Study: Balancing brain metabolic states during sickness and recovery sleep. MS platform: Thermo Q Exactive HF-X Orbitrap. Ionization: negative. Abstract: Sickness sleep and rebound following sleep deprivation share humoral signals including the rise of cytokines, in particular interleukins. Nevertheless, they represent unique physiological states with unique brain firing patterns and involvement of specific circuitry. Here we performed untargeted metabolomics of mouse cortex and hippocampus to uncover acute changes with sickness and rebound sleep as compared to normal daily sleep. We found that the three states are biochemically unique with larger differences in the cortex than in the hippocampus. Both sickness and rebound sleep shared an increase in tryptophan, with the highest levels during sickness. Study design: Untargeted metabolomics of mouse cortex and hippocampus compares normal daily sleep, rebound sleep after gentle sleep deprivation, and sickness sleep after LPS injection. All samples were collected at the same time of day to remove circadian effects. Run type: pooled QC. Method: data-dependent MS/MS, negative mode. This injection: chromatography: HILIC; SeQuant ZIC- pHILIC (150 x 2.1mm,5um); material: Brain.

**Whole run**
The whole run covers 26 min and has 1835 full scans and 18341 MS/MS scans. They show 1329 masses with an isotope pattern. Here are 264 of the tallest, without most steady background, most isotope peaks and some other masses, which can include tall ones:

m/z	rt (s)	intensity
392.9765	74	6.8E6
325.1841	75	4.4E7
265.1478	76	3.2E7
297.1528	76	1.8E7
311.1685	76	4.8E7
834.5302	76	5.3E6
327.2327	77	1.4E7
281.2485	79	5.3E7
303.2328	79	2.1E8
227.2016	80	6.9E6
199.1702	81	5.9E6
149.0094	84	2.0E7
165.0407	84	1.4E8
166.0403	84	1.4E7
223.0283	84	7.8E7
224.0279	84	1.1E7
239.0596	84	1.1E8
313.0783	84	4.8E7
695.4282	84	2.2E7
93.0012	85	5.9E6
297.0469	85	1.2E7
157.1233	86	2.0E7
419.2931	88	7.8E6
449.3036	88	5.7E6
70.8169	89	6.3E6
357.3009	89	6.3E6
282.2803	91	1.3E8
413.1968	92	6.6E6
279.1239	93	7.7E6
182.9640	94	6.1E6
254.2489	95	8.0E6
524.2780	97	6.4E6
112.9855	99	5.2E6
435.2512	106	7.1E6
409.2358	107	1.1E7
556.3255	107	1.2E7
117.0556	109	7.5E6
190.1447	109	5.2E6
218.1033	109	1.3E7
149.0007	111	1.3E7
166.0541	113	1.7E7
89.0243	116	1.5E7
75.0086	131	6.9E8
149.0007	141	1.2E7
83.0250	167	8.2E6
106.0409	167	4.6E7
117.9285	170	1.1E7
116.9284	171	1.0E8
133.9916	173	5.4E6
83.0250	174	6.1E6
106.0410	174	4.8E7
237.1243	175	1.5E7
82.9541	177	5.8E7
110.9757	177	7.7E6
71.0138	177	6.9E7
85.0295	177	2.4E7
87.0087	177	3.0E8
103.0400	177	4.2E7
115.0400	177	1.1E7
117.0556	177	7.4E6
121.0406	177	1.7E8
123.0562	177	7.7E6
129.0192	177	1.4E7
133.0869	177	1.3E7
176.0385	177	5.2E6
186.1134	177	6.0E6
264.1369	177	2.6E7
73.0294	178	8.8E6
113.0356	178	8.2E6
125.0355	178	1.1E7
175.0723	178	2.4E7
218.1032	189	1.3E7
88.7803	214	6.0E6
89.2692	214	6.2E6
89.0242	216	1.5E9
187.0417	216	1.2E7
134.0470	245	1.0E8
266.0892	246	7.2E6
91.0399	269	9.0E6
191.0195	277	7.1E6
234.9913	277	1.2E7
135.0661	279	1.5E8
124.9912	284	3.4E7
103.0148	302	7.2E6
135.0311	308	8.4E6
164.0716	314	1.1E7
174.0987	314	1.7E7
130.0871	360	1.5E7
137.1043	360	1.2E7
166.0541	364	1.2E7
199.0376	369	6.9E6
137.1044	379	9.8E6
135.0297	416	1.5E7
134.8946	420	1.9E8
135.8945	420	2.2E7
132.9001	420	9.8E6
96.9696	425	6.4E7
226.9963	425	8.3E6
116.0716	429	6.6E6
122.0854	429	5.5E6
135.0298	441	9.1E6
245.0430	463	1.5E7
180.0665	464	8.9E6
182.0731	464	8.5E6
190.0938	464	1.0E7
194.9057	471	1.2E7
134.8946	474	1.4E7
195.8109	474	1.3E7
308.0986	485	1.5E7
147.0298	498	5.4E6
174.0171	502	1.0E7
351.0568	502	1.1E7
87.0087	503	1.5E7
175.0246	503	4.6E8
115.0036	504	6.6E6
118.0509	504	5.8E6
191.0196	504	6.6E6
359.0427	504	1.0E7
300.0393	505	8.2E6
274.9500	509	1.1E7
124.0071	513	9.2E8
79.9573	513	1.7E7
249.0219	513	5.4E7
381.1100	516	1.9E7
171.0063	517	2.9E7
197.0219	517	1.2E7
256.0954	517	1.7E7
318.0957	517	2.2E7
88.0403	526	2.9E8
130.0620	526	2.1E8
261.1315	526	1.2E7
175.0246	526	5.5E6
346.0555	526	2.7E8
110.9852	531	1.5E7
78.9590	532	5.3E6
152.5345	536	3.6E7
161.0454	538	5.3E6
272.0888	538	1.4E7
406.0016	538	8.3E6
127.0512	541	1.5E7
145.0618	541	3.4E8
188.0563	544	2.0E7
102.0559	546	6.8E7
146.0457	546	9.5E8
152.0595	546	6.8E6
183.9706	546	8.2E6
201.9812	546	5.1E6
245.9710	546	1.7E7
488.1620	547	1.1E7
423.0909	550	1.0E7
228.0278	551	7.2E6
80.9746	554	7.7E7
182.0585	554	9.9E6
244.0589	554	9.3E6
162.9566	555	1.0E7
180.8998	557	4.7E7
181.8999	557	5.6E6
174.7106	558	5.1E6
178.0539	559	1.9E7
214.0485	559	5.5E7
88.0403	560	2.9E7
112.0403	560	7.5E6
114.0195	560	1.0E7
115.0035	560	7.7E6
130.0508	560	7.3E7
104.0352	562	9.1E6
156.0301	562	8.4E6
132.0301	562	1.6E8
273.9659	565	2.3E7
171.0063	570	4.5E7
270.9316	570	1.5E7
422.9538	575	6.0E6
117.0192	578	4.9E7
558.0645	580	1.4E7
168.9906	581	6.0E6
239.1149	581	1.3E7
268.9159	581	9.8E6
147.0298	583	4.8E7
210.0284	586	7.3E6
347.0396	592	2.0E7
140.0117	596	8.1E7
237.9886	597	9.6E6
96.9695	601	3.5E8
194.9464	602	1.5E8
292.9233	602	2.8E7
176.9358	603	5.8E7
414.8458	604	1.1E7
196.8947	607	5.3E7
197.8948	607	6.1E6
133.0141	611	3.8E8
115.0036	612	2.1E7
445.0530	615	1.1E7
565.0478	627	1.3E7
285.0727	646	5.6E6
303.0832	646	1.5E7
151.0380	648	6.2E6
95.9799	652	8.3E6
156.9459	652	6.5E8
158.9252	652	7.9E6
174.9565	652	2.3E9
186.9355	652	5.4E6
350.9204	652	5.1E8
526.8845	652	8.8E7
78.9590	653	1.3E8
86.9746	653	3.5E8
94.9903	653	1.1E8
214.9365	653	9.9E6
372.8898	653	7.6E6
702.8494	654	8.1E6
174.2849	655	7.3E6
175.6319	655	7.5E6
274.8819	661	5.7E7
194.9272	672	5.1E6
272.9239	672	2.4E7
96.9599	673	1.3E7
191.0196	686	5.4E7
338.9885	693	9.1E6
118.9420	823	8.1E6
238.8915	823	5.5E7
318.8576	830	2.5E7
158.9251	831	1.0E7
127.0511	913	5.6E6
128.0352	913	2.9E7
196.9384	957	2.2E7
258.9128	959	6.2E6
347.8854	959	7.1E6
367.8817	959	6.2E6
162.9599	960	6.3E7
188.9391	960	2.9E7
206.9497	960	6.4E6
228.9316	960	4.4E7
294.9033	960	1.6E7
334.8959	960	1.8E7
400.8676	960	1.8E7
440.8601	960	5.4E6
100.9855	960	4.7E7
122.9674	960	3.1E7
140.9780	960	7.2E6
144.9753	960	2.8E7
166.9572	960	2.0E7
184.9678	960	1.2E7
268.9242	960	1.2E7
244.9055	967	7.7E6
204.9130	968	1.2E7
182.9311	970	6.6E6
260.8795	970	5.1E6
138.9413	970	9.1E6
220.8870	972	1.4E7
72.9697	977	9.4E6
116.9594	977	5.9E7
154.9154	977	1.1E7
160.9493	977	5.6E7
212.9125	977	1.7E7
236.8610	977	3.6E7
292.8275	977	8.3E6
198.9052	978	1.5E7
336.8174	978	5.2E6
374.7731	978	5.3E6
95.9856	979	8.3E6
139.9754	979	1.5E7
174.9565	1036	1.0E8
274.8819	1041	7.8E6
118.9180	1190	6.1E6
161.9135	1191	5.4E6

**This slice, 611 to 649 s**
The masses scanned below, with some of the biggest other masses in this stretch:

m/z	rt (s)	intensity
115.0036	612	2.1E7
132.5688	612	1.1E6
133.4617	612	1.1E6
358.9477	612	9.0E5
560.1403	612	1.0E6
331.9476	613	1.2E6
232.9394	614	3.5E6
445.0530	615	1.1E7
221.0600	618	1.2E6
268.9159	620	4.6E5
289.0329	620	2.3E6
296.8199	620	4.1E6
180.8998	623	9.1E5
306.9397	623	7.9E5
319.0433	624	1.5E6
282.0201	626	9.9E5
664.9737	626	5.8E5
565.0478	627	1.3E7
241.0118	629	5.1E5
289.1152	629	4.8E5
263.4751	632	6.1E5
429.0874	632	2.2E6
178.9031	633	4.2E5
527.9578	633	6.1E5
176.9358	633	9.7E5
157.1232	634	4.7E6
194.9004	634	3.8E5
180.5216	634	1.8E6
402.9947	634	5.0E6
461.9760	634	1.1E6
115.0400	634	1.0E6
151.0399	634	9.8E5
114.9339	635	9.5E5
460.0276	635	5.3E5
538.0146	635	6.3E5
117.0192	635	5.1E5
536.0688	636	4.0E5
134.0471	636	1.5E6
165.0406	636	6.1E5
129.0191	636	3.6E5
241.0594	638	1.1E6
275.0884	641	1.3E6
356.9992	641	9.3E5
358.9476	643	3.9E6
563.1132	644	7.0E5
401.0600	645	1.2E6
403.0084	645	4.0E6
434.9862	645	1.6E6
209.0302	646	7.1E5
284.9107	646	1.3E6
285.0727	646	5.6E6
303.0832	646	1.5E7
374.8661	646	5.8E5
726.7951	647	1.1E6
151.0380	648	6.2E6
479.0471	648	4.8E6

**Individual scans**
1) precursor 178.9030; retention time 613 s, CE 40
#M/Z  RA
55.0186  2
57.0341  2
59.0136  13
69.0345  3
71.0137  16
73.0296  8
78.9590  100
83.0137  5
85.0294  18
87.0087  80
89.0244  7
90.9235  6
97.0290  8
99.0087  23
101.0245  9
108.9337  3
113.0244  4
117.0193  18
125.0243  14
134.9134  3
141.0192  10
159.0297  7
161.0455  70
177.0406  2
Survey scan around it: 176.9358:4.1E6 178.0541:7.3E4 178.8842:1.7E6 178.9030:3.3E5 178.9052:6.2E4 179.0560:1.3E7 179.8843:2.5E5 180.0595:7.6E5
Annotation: Unassigned. The spectrum may be mixed.

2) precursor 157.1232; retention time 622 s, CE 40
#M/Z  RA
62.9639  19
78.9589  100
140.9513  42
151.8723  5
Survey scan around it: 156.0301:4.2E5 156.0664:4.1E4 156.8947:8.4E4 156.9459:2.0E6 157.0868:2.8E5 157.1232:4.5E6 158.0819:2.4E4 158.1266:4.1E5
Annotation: Composition C9H17O2-; not identified further. Much of the strong signal is not assigned to this ion.

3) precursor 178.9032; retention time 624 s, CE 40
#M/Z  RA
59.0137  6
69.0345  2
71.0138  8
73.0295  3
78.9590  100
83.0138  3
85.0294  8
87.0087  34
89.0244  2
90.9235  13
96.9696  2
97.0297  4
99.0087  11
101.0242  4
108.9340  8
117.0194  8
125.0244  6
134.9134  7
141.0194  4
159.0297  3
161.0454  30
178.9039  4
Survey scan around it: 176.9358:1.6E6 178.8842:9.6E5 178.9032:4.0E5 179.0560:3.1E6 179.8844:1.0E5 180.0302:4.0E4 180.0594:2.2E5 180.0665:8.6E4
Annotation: Unassigned. The spectrum may be mixed.

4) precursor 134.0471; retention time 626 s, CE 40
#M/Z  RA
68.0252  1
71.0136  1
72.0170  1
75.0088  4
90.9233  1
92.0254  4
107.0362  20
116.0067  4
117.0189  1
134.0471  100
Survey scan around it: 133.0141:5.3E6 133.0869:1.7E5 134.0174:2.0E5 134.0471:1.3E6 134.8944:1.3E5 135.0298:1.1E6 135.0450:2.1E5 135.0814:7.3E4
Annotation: Composition C5H4N5-; not identified further. A better scan would help confirm this. (p = 0.98).
Peak formulas, by exact mass: 134.0471 precursor; 107.0362 C4H3N4- loss of HCN; 92.0254 C4H2N3- loss of CH2N2

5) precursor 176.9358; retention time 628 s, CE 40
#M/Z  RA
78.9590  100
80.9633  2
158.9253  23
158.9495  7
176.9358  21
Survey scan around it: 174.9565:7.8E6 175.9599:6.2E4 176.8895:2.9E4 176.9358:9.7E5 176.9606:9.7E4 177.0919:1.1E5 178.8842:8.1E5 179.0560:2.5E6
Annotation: Likely inorganic or metal-containing ion. (p = 0.80)

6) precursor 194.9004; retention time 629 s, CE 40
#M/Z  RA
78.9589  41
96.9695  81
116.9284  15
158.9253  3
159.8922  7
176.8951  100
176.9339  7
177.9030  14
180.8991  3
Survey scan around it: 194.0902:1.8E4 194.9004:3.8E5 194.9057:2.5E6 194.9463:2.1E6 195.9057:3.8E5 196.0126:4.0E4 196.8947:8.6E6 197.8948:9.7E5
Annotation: Likely inorganic or metal-containing ion. (p = 0.80) The spectrum may be mixed.

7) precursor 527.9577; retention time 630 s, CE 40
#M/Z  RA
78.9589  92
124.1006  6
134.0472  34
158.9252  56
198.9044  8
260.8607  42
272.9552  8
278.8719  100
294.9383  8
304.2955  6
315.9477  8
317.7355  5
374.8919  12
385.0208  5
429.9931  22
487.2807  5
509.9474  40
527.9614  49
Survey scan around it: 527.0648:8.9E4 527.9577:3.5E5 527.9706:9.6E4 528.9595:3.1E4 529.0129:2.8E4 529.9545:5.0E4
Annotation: Likely inorganic or metal-containing ion. (p = 0.80)

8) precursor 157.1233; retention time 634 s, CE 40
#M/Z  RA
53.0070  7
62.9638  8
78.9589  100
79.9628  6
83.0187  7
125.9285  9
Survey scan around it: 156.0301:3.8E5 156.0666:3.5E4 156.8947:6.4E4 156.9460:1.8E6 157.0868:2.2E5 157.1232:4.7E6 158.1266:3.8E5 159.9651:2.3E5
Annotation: Composition C9H17O2-; not identified further. Much of the strong signal is not assigned to this ion.

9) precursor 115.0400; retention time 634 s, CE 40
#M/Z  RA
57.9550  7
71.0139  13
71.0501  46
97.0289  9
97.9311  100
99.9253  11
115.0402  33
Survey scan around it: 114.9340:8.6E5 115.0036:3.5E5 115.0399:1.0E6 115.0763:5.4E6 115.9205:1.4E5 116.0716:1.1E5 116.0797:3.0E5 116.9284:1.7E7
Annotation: Composition C5H7O3-; not identified further. A better scan would help confirm this. The spectrum may be mixed.

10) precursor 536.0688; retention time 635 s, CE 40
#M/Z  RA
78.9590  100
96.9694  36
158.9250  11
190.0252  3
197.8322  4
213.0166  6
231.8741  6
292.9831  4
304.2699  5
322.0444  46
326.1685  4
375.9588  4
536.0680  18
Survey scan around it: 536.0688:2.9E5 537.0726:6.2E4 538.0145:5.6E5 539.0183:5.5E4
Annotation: Tentative formulas, best first: C14H24N3O15P2-, score 0.81. If right, neutral C14H25N3O15P2, [M-H]-. Assuming C14H24N3O15P2-: fragments: 375.9588 C6H8N3O12P2-, 322.0444 C9H13N3O8P-, 292.9831 C5H11O10P2-, 213.0166 C5H10O7P-, 96.9694 H2O4P-, 78.9590 O3P-.

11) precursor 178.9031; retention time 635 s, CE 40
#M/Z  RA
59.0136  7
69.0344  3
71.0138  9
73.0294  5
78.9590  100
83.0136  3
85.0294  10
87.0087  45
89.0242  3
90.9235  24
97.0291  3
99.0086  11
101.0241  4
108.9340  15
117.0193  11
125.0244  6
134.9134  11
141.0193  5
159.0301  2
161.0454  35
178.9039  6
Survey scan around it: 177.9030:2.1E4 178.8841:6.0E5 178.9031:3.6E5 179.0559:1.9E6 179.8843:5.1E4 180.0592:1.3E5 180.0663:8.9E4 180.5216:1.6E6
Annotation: Not annotated. The spectrum may be mixed.

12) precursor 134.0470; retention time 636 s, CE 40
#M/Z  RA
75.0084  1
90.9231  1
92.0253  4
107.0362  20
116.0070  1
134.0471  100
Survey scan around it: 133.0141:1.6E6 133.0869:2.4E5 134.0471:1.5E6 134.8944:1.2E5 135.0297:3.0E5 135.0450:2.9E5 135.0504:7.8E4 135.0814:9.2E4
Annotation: Composition C5H4N5-; not identified further. (p = 1.00).
Peak formulas, by exact mass: 134.0471 precursor; 107.0362 C4H3N4- loss of HCN; 92.0253 C4H2N3- loss of CH2N2

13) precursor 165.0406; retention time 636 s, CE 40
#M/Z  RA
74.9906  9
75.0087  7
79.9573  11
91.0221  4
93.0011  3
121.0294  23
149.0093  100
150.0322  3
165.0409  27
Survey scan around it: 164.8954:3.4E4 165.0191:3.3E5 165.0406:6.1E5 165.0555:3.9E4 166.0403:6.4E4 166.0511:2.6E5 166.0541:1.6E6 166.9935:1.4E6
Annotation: Composition C5H9O6-; not identified further. A better scan would help confirm this. (p = 0.97).
Peak formulas, by exact mass: 165.0409 precursor; 149.0093 C4H5O6- loss of CH4; 75.0087 C2H3O3- loss of C3H6O3

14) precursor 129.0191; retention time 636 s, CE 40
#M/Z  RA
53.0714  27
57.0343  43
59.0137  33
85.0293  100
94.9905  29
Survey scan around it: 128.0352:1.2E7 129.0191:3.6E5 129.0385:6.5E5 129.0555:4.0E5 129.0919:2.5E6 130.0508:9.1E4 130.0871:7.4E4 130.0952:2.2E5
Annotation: Composition C5H5O4-; not identified further. (p = 1.00).
Peak formulas, by exact mass: 85.0293 C4H5O2- loss of CO2; 59.0137 C2H3O2- loss of C3H2O2; 57.0343 C3H5O- loss of C2O3

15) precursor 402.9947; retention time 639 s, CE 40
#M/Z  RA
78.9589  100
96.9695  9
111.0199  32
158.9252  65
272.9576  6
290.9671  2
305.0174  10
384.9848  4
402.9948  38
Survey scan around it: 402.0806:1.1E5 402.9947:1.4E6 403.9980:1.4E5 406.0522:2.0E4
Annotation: [M-H]- of Uridine 5'-diphosphate (C9H14N2O12P2); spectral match. O=c1ccn(C2OC(COP(=O)(O)OP(=O)(O)O)C(O)C2O)c(=O)[nH]1.
Peak formulas, by exact mass: 402.9948 precursor; 384.9848 C9H11N2O11P2- loss of H2O; 305.0174 C9H10N2O8P- loss of H3PO4; 290.9671 C5H9O10P2-; 272.9576 C5H7O9P2-; 111.0199 C4H3N2O2-; 96.9695 H2O4P- dihydrogen phosphate; 78.9589 O3P- metaphosphate

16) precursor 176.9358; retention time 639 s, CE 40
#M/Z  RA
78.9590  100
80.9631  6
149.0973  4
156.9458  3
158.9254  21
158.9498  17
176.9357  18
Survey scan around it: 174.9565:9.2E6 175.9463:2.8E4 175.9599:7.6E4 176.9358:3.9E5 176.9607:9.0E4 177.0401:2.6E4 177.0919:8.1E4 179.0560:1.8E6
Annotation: Likely inorganic or metal-containing ion. A better scan would help confirm this. (p = 0.78)

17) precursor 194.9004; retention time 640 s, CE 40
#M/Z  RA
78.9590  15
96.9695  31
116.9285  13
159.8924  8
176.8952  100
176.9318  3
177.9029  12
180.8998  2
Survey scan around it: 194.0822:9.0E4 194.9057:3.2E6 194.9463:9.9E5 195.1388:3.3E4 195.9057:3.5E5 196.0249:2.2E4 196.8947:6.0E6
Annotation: Likely inorganic or metal-containing ion. (p = 0.80) The spectrum may be mixed.

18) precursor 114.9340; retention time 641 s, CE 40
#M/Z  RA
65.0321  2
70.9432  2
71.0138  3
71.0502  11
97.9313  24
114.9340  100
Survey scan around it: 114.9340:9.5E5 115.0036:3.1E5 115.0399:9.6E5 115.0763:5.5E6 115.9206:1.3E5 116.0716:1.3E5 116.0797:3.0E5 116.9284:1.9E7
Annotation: Not annotated. The spectrum may be mixed.

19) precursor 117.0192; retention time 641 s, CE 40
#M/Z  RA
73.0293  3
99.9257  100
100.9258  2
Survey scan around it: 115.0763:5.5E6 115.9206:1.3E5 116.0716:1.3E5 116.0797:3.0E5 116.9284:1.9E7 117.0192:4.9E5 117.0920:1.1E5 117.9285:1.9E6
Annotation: Composition C4H5O4-; not identified further. The spectrum may be mixed.

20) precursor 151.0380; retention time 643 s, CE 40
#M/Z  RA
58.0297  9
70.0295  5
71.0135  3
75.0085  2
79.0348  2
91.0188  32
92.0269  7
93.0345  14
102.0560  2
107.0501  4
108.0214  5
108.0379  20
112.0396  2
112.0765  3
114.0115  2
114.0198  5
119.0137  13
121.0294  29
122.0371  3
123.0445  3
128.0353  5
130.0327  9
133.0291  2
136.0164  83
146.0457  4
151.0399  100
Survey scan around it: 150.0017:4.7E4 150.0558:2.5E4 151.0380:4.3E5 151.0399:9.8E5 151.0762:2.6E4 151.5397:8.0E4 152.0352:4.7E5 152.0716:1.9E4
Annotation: Composition C8H7O3-; not identified further. (p = 0.92).
Peak formulas, by exact mass: 151.0399 precursor; 136.0164 C7H4O3-•; 121.0294 C7H5O2- loss of CH2O; 107.0501 C7H7O- loss of CO2; 93.0345 C6H5O- loss of C2H2O2

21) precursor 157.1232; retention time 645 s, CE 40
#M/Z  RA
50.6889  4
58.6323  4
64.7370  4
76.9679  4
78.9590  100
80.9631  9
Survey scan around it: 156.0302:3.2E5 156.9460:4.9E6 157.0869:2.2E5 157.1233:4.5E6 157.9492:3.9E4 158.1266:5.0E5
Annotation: Composition C9H17O2-; not identified further. Much of the strong signal is not assigned to this ion. The spectrum may be mixed.

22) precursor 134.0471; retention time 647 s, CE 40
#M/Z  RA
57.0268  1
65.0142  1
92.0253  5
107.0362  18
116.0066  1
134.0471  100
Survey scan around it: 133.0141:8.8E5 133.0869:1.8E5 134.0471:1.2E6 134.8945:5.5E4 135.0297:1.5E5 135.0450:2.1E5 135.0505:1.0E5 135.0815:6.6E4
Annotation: Composition C5H4N5-; not identified further. (p = 1.00).
Peak formulas, by exact mass: 134.0471 precursor; 107.0362 C4H3N4- loss of HCN; 92.0253 C4H2N3- loss of CH2N2

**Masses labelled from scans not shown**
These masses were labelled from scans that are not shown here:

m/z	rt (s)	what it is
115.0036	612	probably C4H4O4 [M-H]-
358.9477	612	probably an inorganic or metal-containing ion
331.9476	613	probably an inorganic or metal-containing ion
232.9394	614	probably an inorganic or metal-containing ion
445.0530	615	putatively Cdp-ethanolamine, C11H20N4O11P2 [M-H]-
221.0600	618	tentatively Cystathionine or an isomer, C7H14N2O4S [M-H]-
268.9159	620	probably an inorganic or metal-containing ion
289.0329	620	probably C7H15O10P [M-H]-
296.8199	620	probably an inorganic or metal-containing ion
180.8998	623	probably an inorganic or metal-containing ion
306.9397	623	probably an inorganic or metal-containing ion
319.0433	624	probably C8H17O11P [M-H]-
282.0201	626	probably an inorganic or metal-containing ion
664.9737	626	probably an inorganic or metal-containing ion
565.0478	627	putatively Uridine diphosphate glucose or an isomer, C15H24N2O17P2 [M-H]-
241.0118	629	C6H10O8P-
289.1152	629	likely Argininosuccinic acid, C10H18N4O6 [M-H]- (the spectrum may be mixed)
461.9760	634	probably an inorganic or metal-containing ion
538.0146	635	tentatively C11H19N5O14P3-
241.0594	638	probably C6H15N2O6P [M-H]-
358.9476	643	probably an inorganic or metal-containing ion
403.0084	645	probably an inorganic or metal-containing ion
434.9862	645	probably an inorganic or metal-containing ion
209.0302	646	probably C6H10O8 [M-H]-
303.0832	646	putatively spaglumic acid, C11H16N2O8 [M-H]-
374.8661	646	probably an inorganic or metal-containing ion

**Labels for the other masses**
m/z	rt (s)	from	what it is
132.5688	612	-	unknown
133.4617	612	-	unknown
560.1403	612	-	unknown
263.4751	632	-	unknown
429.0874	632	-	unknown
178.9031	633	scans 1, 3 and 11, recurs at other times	unknown (perhaps background, or a peak's tail)
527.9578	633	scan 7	probably an inorganic or metal-containing ion
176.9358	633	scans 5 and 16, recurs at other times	probably an inorganic or metal-containing ion (perhaps background, or a peak's tail)
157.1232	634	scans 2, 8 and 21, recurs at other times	probably C9H17O2- (the spectrum may be mixed) (perhaps background, or a peak's tail)
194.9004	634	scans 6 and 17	probably an inorganic or metal-containing ion
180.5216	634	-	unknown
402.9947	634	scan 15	putatively Uridine 5'-diphosphate, C9H14N2O12P2 [M-H]-
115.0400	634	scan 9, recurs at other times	probably C5H7O3- (the spectrum may be mixed) (perhaps background, or a peak's tail)
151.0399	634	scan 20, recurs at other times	C8H7O3- (perhaps background, or a peak's tail)
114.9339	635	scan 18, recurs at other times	unknown (perhaps background, or a peak's tail)
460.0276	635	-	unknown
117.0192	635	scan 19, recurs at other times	probably C4H5O4- (the spectrum may be mixed) (perhaps background, or a peak's tail)
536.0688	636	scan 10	unknown
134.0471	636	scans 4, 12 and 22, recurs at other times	probably C5H4N5- (perhaps background, or a peak's tail)
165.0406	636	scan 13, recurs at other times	probably C5H9O6- (perhaps background, or a peak's tail)
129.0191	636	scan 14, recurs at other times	C5H5O4- (perhaps background, or a peak's tail)
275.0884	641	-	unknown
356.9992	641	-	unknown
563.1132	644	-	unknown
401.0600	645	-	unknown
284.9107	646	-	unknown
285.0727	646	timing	probably [M-H-H2O]- of the molecule that gives 303.0832 (putatively spaglumic acid)
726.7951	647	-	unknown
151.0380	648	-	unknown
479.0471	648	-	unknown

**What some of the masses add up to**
- At 646 s, 2 masses probably come from one molecule, putatively spaglumic acid (C11H16N2O8): 303.0832 [M-H]- and 285.0727 [M-H-H2O]-.